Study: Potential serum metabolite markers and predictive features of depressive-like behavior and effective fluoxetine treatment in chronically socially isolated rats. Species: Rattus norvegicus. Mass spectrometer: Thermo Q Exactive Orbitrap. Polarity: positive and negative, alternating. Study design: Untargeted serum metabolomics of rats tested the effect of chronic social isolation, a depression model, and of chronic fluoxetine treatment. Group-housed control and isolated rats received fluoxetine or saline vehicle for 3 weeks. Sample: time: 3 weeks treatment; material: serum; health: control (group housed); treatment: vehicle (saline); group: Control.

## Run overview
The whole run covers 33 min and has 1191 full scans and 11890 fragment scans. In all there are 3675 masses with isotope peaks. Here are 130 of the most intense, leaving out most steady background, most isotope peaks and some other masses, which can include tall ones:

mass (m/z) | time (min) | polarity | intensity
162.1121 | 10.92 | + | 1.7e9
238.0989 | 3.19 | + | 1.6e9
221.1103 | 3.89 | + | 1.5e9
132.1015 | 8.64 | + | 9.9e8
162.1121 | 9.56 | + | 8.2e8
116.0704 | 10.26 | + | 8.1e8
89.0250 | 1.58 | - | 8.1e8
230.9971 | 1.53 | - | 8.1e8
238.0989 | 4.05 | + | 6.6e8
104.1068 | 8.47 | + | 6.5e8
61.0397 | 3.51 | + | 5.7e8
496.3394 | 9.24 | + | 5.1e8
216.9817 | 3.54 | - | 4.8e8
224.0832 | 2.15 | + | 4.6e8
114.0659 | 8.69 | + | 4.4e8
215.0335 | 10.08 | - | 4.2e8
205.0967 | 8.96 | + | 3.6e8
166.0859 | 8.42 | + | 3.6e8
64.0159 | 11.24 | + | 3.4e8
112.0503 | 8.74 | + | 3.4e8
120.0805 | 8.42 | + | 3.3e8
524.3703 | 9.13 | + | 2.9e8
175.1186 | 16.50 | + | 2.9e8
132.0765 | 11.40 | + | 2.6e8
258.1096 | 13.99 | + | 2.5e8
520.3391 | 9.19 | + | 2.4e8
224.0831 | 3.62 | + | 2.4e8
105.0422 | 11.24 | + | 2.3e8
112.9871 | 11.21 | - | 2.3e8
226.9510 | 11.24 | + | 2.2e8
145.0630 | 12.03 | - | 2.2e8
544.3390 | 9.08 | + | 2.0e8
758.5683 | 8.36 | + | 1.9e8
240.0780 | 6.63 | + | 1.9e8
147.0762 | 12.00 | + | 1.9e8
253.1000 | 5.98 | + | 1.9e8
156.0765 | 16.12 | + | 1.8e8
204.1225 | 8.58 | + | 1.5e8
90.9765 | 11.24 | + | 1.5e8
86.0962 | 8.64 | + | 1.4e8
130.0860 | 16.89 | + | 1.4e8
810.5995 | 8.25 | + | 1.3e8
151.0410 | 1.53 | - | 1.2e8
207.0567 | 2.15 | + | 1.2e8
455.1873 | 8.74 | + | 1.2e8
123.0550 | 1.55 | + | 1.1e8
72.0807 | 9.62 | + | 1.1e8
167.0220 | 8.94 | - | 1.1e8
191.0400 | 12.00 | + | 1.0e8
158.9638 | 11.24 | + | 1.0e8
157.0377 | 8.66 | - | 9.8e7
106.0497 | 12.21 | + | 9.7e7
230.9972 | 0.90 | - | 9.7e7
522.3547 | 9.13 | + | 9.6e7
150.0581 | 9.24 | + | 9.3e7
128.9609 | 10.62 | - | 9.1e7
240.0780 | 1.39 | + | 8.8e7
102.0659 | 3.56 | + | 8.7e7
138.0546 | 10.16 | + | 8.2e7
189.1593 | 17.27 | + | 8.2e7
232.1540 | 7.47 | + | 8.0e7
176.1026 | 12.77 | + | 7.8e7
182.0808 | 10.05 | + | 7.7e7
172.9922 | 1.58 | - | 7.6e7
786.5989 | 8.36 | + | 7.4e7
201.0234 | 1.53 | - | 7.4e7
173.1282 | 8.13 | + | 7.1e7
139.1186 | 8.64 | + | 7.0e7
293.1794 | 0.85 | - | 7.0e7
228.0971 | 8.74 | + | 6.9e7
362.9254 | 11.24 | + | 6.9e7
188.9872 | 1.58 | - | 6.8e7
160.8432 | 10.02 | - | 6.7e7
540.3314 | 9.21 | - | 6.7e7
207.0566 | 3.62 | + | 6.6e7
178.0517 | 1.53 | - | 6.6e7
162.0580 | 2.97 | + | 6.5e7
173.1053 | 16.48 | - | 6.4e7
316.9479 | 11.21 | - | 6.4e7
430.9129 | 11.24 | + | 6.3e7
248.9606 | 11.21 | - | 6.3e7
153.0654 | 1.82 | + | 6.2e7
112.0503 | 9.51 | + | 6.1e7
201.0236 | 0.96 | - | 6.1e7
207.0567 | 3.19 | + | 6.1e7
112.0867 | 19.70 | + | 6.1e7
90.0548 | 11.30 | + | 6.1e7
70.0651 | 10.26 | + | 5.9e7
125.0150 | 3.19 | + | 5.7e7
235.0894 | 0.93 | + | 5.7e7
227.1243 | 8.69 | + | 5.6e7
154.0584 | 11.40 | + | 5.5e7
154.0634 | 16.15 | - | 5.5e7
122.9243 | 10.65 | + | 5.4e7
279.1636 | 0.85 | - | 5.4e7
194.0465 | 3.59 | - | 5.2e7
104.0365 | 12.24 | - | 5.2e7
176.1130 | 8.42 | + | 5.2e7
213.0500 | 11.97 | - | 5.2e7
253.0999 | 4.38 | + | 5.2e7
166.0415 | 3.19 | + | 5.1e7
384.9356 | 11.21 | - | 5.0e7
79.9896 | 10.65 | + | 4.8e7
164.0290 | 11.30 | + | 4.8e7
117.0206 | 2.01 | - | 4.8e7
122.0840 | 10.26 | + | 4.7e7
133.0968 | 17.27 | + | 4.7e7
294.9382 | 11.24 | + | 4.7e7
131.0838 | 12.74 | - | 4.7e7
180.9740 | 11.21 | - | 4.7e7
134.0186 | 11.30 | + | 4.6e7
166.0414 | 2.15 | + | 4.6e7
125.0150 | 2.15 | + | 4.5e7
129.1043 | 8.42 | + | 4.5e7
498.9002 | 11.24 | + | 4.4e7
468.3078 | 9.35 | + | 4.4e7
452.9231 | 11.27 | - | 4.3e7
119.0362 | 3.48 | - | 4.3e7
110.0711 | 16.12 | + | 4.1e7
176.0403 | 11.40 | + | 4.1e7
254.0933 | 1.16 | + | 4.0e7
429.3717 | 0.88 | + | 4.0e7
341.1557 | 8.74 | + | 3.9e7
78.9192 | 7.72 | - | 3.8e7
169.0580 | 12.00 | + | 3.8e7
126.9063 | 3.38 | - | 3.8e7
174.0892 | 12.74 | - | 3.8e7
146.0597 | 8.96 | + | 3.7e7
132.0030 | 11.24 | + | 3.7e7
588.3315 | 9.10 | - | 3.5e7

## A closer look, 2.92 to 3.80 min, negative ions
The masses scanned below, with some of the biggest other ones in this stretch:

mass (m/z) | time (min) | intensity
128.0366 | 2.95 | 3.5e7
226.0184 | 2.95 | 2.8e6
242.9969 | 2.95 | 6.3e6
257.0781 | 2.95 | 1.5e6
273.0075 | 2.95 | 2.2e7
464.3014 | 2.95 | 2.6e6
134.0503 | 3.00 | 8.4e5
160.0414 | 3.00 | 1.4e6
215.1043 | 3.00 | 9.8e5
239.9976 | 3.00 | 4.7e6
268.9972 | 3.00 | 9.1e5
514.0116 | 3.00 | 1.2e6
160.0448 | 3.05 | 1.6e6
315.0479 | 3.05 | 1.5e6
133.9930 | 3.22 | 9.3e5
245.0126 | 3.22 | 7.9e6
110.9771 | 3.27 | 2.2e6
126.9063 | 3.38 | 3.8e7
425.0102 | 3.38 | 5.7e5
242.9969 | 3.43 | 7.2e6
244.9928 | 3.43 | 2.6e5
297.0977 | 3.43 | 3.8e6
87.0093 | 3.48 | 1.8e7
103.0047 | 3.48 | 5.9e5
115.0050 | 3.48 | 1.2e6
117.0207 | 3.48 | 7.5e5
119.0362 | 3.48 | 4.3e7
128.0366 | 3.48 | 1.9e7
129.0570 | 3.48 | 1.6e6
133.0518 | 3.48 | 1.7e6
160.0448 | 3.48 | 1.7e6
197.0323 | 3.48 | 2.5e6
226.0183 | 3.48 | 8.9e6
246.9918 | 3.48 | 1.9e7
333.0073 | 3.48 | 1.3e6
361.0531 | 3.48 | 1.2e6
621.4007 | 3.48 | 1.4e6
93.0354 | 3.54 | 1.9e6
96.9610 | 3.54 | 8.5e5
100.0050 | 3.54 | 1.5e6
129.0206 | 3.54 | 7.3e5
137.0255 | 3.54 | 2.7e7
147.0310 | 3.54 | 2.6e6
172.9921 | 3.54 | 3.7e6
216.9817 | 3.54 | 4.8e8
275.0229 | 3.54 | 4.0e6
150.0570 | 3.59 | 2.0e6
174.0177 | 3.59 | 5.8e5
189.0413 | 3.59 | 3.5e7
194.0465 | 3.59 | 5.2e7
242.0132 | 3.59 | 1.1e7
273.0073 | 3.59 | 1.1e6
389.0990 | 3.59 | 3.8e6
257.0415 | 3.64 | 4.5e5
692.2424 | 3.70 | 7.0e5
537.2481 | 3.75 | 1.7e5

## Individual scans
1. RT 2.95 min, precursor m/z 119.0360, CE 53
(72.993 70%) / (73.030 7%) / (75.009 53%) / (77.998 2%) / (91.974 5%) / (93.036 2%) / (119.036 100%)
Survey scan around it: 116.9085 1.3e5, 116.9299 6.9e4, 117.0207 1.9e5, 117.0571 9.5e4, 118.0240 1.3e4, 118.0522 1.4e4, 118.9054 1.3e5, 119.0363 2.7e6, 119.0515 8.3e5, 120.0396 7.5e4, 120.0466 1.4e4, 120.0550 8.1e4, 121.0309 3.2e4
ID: Not annotated.

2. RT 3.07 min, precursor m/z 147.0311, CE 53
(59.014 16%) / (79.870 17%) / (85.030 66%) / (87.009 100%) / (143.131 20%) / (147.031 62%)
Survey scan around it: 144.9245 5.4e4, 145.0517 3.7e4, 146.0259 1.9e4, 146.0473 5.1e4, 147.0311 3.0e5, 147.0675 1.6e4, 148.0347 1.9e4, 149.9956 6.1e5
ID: Composition C5H7O5-; not identified further. (p = 0.92).
Assigned peaks: 147.031 precursor; 87.009 C3H3O3-; 85.030 C4H5O2-; 59.014 C2H3O2-

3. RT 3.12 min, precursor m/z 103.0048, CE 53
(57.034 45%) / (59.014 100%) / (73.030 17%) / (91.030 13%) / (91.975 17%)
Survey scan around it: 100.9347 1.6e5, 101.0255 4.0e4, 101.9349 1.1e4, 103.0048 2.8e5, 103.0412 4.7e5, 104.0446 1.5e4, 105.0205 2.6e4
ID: Unassigned. The spectrum may be mixed.

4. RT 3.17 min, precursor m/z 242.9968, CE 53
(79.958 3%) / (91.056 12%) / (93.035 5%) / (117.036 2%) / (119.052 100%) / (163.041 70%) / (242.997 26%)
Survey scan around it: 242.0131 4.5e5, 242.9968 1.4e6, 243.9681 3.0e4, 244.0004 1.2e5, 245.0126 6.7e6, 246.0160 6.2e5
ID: Likely formula C9H8O6S ([M-H]-, ion C9H7O6S-). (p = 0.99). Class: Cinnamic acids and derivatives.
Assigned peaks: 242.997 precursor; 163.041 C9H7O3-; 119.052 C8H7O-; 93.035 C6H5O-; 91.056 C7H7-
Candidates for C9H8O6S [M-H]-, with the chance of each: 20% 4-Hydroxycinnamic acid sulfate, O=C(O)C=Cc1ccc(OS(=O)(=O)O)cc1; 8% 3-(2-sulfooxyphenyl)prop-2-enoic acid, O=C(O)C=Cc1ccccc1OS(=O)(=O)O; 3% 3-Hydroxycinnamate sulfate, O=C(O)C=Cc1cccc(OS(=O)(=O)O)c1; 69% something else

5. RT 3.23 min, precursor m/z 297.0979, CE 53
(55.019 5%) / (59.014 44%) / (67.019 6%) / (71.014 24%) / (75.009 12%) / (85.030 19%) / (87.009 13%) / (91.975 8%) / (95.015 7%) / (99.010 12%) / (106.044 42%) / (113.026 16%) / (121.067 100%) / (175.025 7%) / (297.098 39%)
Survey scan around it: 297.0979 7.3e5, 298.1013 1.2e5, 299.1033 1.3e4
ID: Likely formula C14H18O7 ([M-H]-, ion C14H17O7-).

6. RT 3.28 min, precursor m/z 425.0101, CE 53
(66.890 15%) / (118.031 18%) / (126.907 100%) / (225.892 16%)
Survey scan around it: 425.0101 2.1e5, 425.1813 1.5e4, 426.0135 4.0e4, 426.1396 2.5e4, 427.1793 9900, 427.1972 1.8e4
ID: Likely inorganic or metal-containing ion. (p = 0.65)

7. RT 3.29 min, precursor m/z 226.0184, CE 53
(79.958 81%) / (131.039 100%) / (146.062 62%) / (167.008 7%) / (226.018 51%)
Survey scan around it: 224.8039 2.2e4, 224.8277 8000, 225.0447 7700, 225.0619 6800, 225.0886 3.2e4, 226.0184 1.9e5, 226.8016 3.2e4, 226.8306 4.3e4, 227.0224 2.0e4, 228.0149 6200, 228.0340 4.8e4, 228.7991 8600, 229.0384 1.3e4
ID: Reads as calcium adduct ion (CaC11H8NO2-). (p = 0.77)

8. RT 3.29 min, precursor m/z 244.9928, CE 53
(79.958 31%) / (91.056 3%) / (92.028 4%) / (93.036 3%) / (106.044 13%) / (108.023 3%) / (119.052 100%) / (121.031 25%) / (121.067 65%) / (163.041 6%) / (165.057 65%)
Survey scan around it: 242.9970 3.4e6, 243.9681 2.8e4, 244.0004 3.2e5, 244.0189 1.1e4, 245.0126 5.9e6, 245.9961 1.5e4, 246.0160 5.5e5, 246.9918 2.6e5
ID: Tentative composition C9H7O6S-. The selected precursor is its M+2 isotope peak. The spectrum may be mixed.

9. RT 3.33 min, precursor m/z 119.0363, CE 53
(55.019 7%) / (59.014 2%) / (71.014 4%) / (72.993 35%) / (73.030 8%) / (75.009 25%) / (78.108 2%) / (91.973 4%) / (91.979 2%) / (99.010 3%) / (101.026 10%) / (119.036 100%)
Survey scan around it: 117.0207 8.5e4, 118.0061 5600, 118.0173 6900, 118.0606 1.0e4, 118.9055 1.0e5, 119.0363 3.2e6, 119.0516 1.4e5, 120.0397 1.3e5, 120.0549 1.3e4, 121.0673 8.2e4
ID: Losses from the precursor: H2O to 101.026.

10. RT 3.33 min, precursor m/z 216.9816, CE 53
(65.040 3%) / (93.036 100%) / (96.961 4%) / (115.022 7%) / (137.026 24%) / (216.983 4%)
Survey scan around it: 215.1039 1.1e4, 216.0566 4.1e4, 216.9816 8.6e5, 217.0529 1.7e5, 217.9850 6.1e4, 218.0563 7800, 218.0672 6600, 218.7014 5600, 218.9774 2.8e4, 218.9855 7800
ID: Tentative composition C7H5O6S-. (p = 0.80). Class: Organic sulfuric acids and derivatives.
Assigned peaks: 216.983 precursor; 137.026 C7H5O3-; 93.036 C6H5O-
Candidates for C7H6O6S [M-H]-, with the chance of each: 11% 4-Hydroxybenzoic acid sulfate, O=C(O)c1ccc(OS(=O)(=O)O)cc1; 10% 3-Hydroxybenzoic acid sulfate, O=C(O)c1cccc(OS(=O)(=O)O)c1; 79% something else

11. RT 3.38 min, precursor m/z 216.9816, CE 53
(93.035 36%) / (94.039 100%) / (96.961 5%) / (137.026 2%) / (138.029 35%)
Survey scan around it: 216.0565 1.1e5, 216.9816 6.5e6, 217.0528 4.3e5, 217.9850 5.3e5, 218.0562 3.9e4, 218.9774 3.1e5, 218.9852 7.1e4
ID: Tentative composition C7H5O6S-. Some main peaks are unassigned, so the spectrum may be mixed.

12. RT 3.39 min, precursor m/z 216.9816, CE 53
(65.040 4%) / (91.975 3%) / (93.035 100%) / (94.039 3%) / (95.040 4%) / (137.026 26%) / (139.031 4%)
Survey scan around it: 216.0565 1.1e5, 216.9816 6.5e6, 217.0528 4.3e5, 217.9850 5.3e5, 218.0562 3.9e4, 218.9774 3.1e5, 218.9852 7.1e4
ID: Tentative composition C7H5O6S-. (p = 0.80). Class: Organic sulfuric acids and derivatives.
Assigned peaks: 137.026 C7H5O3-; 93.035 C6H5O-
Candidates for C7H6O6S [M-H]-, with the chance of each: 11% 4-Hydroxybenzoic acid sulfate, O=C(O)c1ccc(OS(=O)(=O)O)cc1; 10% 3-Hydroxybenzoic acid sulfate, O=C(O)c1cccc(OS(=O)(=O)O)c1; 79% something else

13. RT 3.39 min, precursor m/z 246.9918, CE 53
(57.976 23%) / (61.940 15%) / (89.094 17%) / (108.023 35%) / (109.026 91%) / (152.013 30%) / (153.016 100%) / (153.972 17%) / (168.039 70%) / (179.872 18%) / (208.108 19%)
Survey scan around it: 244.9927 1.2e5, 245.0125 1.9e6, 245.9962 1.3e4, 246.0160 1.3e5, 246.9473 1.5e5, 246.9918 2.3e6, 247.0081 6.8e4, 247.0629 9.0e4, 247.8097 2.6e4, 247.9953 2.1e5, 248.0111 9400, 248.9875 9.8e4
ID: Likely formula C8H8O7S ([M-H]-, ion C8H7O7S-). Some main peaks are unassigned, so the spectrum may be mixed.

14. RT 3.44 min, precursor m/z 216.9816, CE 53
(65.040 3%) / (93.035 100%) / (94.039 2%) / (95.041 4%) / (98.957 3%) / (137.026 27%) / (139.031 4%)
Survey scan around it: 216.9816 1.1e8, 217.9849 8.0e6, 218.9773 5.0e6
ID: Tentative composition C7H5O6S-. (p = 0.80). Class: Organic sulfuric acids and derivatives.
Assigned peaks: 137.026 C7H5O3-; 93.035 C6H5O-
Candidates for C7H6O6S [M-H]-, with the chance of each: 11% 4-Hydroxybenzoic acid sulfate, O=C(O)c1ccc(OS(=O)(=O)O)cc1; 10% 3-Hydroxybenzoic acid sulfate, O=C(O)c1cccc(OS(=O)(=O)O)c1; 79% something else

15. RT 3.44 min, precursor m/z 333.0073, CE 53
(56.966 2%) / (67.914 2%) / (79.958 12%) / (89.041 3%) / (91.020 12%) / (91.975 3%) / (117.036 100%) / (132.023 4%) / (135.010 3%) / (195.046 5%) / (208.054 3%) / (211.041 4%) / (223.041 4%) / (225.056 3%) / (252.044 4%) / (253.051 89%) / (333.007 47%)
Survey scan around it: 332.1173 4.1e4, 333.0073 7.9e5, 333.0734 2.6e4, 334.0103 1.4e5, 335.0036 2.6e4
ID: Likely formula C15H10O7S ([M-H]-, ion C15H9O7S-). (p = 0.98).
Assigned peaks: 333.007 precursor; 253.051 C15H9O4-; 195.046 C13H7O2-; 117.036 C8H5O-
Candidates for C15H10O7S [M-H]-, with the chance of each: 7% Daidzein 4'-sulfate, O=c1c(-c2ccc(OS(=O)(=O)O)cc2)coc2cc(O)ccc12; 6% O=c1cc(-c2cccc(OS(=O)(=O)O)c2)oc2cc(O)ccc12; 3% O=c1cc(-c2ccc(O)cc2)oc2ccc(OS(=O)(=O)O)cc12 (in silico); 3% O=c1cc(-c2ccc(O)cc2)oc2cc(OS(=O)(=O)O)ccc12 (in silico); 81% something else

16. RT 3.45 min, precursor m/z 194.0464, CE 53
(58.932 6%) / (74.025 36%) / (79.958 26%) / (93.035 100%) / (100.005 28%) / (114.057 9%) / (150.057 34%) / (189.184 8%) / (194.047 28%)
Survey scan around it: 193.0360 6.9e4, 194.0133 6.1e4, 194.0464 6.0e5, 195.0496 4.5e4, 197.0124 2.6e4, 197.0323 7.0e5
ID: Tentative composition C9H8NO4-. A better scan would help confirm this. (p = 0.83).
Assigned peaks: 194.047 precursor; 150.057 C8H8NO2-; 100.005 C3H2NO3-; 93.035 C6H5O-; 74.025 C2H4NO2-

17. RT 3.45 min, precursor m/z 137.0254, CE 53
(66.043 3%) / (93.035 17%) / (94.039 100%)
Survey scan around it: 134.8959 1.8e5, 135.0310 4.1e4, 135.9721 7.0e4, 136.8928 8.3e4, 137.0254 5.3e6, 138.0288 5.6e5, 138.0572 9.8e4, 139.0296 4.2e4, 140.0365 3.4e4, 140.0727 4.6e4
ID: Appears at about the same time as scan 10, whose fragments include this mass, so it may be a piece formed before the scan. Without that clue: Losses from the precursor: CO2 to 93.035.

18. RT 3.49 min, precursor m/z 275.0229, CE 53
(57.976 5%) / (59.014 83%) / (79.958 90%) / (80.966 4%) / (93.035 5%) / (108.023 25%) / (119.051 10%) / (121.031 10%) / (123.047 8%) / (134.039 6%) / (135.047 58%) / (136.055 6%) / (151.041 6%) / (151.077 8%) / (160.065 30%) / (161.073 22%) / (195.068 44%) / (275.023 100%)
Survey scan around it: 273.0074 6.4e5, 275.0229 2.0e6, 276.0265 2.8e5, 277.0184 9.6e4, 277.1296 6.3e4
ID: Tentatively Dihydro-ferulic acid sulfate, COc1cc(CCC(=O)O)ccc1OS(=O)(=O)O or a related isomer (C10H12O7S, [M-H]-). A better scan would help confirm this. (p = 0.61).
Assigned peaks: 275.023 precursor; 195.068 C10H11O4-; 151.077 C9H11O2-; 151.041 C8H7O3-; 135.047 C8H7O2-; 119.051 C8H7O-; 93.035 C6H5O-; 80.966 HO3S-; 59.014 C2H3O2-

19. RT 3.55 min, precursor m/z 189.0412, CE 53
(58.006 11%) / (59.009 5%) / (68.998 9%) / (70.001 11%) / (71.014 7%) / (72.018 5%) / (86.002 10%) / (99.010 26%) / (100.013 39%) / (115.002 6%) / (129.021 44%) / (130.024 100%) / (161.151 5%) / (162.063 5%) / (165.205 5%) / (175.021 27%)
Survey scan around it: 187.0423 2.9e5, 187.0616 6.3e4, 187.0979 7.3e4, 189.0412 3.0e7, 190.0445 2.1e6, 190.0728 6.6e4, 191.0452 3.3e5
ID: Losses from the precursor: C2H4O2 to 129.021.

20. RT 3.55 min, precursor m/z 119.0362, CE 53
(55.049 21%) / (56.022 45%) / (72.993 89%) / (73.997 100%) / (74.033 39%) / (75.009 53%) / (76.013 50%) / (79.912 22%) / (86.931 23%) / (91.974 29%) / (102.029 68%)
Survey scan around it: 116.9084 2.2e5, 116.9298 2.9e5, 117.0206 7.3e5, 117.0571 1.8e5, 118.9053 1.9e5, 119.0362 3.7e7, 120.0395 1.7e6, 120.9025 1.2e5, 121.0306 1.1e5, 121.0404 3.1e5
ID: Unassigned.

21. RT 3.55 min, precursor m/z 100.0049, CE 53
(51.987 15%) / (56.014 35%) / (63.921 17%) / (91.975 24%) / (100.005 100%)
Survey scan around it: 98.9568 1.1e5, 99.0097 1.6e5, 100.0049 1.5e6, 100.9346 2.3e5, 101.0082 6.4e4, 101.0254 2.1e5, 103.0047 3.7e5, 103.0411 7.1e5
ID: Appears at about the same time as scan 16, whose fragments include this mass, so it may be a piece broken off in the ion source. Without that clue: Likely inorganic or metal-containing ion. (p = 0.65)

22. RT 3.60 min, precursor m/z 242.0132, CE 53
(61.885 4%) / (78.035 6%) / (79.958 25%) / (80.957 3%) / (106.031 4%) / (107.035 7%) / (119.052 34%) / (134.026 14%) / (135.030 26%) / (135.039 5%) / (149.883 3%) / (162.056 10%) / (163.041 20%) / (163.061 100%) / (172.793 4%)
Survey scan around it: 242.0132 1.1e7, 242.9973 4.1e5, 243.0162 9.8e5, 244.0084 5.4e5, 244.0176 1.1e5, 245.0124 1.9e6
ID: Tentative composition C9H8NO5S-. Some main peaks are unassigned, so the spectrum may be mixed.

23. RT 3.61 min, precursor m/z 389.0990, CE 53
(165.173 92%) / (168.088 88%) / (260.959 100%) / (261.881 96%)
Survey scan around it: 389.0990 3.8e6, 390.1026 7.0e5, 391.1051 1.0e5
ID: Elutes with scan 16, and together they fit one molecule, C9H9NO4, as [M-H]- there and [2M-H]- here. The ion is then C18H17N2O8-.

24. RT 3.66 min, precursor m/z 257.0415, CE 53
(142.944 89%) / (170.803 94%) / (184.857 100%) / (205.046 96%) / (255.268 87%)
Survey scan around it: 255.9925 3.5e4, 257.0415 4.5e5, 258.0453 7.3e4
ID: This mass peaks at the same time as that of scan 16, and together they fit one molecule, C9H9NO4, as [M-H]- there and [M+NO3]- here. Going by this scan only: Likely inorganic or metal-containing ion. (p = 0.65)

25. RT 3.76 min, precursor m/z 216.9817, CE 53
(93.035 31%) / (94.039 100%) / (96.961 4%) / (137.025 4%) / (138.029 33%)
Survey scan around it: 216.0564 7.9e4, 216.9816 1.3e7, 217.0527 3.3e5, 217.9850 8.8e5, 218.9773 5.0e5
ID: Tentative composition C7H5O6S-. A better scan would help confirm this. Some main peaks are unassigned, so the spectrum may be mixed.

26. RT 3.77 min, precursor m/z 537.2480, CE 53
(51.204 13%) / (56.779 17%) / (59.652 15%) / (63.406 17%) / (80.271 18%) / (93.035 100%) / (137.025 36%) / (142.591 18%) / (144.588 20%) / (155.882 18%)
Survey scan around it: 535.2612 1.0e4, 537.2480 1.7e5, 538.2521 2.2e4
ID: Tentative composition C31H37O8-. Some main peaks are unassigned, so the spectrum may be mixed.

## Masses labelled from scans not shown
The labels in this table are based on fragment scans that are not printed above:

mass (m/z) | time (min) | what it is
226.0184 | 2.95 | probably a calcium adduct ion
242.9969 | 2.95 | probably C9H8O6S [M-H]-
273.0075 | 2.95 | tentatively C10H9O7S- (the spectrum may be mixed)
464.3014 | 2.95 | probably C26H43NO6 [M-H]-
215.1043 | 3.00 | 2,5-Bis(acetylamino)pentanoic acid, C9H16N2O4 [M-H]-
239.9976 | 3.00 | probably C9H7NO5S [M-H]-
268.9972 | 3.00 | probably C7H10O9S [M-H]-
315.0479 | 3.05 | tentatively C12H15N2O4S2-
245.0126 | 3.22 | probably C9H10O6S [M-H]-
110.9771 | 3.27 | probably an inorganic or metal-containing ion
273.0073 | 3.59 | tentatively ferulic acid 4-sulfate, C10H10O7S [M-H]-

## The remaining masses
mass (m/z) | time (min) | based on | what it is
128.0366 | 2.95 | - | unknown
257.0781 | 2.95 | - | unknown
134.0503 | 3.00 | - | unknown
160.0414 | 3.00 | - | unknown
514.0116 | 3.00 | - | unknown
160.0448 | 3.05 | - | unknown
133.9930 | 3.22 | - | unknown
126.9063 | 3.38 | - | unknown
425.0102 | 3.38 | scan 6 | probably an inorganic or metal-containing ion
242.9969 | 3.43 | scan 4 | probably C9H8O6S [M-H]-
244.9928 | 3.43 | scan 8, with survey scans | probably an isotope peak of 242.9969
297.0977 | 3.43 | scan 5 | probably C14H18O7 [M-H]-
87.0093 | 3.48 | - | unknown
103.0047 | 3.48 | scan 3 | unknown
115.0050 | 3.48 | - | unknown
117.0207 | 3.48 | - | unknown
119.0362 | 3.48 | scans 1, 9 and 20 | unknown
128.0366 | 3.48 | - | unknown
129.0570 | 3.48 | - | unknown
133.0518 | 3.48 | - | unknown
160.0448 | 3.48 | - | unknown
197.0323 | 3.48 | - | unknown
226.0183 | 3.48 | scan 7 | probably a calcium adduct ion
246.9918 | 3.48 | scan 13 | probably C8H8O7S [M-H]- (the spectrum may be mixed)
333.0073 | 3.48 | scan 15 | probably C15H10O7S [M-H]-
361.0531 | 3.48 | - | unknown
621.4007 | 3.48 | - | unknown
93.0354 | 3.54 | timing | probably an in-source fragment of the molecule that gives 216.9817 (tentatively C7H5O6S-)
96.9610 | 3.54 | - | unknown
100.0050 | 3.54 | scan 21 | probably an inorganic or metal-containing ion
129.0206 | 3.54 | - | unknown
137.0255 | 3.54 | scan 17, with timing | probably an in-source fragment of the molecule that gives 216.9817 (tentatively C7H5O6S-)
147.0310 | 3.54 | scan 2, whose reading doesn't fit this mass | unknown
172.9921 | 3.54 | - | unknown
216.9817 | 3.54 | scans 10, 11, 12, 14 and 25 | tentatively C7H5O6S-
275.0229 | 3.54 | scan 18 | tentatively Dihydro-ferulic acid sulfate or an isomer, C10H12O7S [M-H]-
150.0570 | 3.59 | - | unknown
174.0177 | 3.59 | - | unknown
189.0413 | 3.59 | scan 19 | unknown
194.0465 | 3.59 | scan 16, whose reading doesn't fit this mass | unknown
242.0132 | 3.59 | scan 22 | tentatively C9H8NO5S- (the spectrum may be mixed)
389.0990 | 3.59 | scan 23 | probably C18H17N2O8- (the spectrum may be mixed)
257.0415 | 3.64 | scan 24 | probably an inorganic or metal-containing ion
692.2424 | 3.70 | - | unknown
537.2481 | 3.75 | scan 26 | tentatively C31H37O8- (the spectrum may be mixed)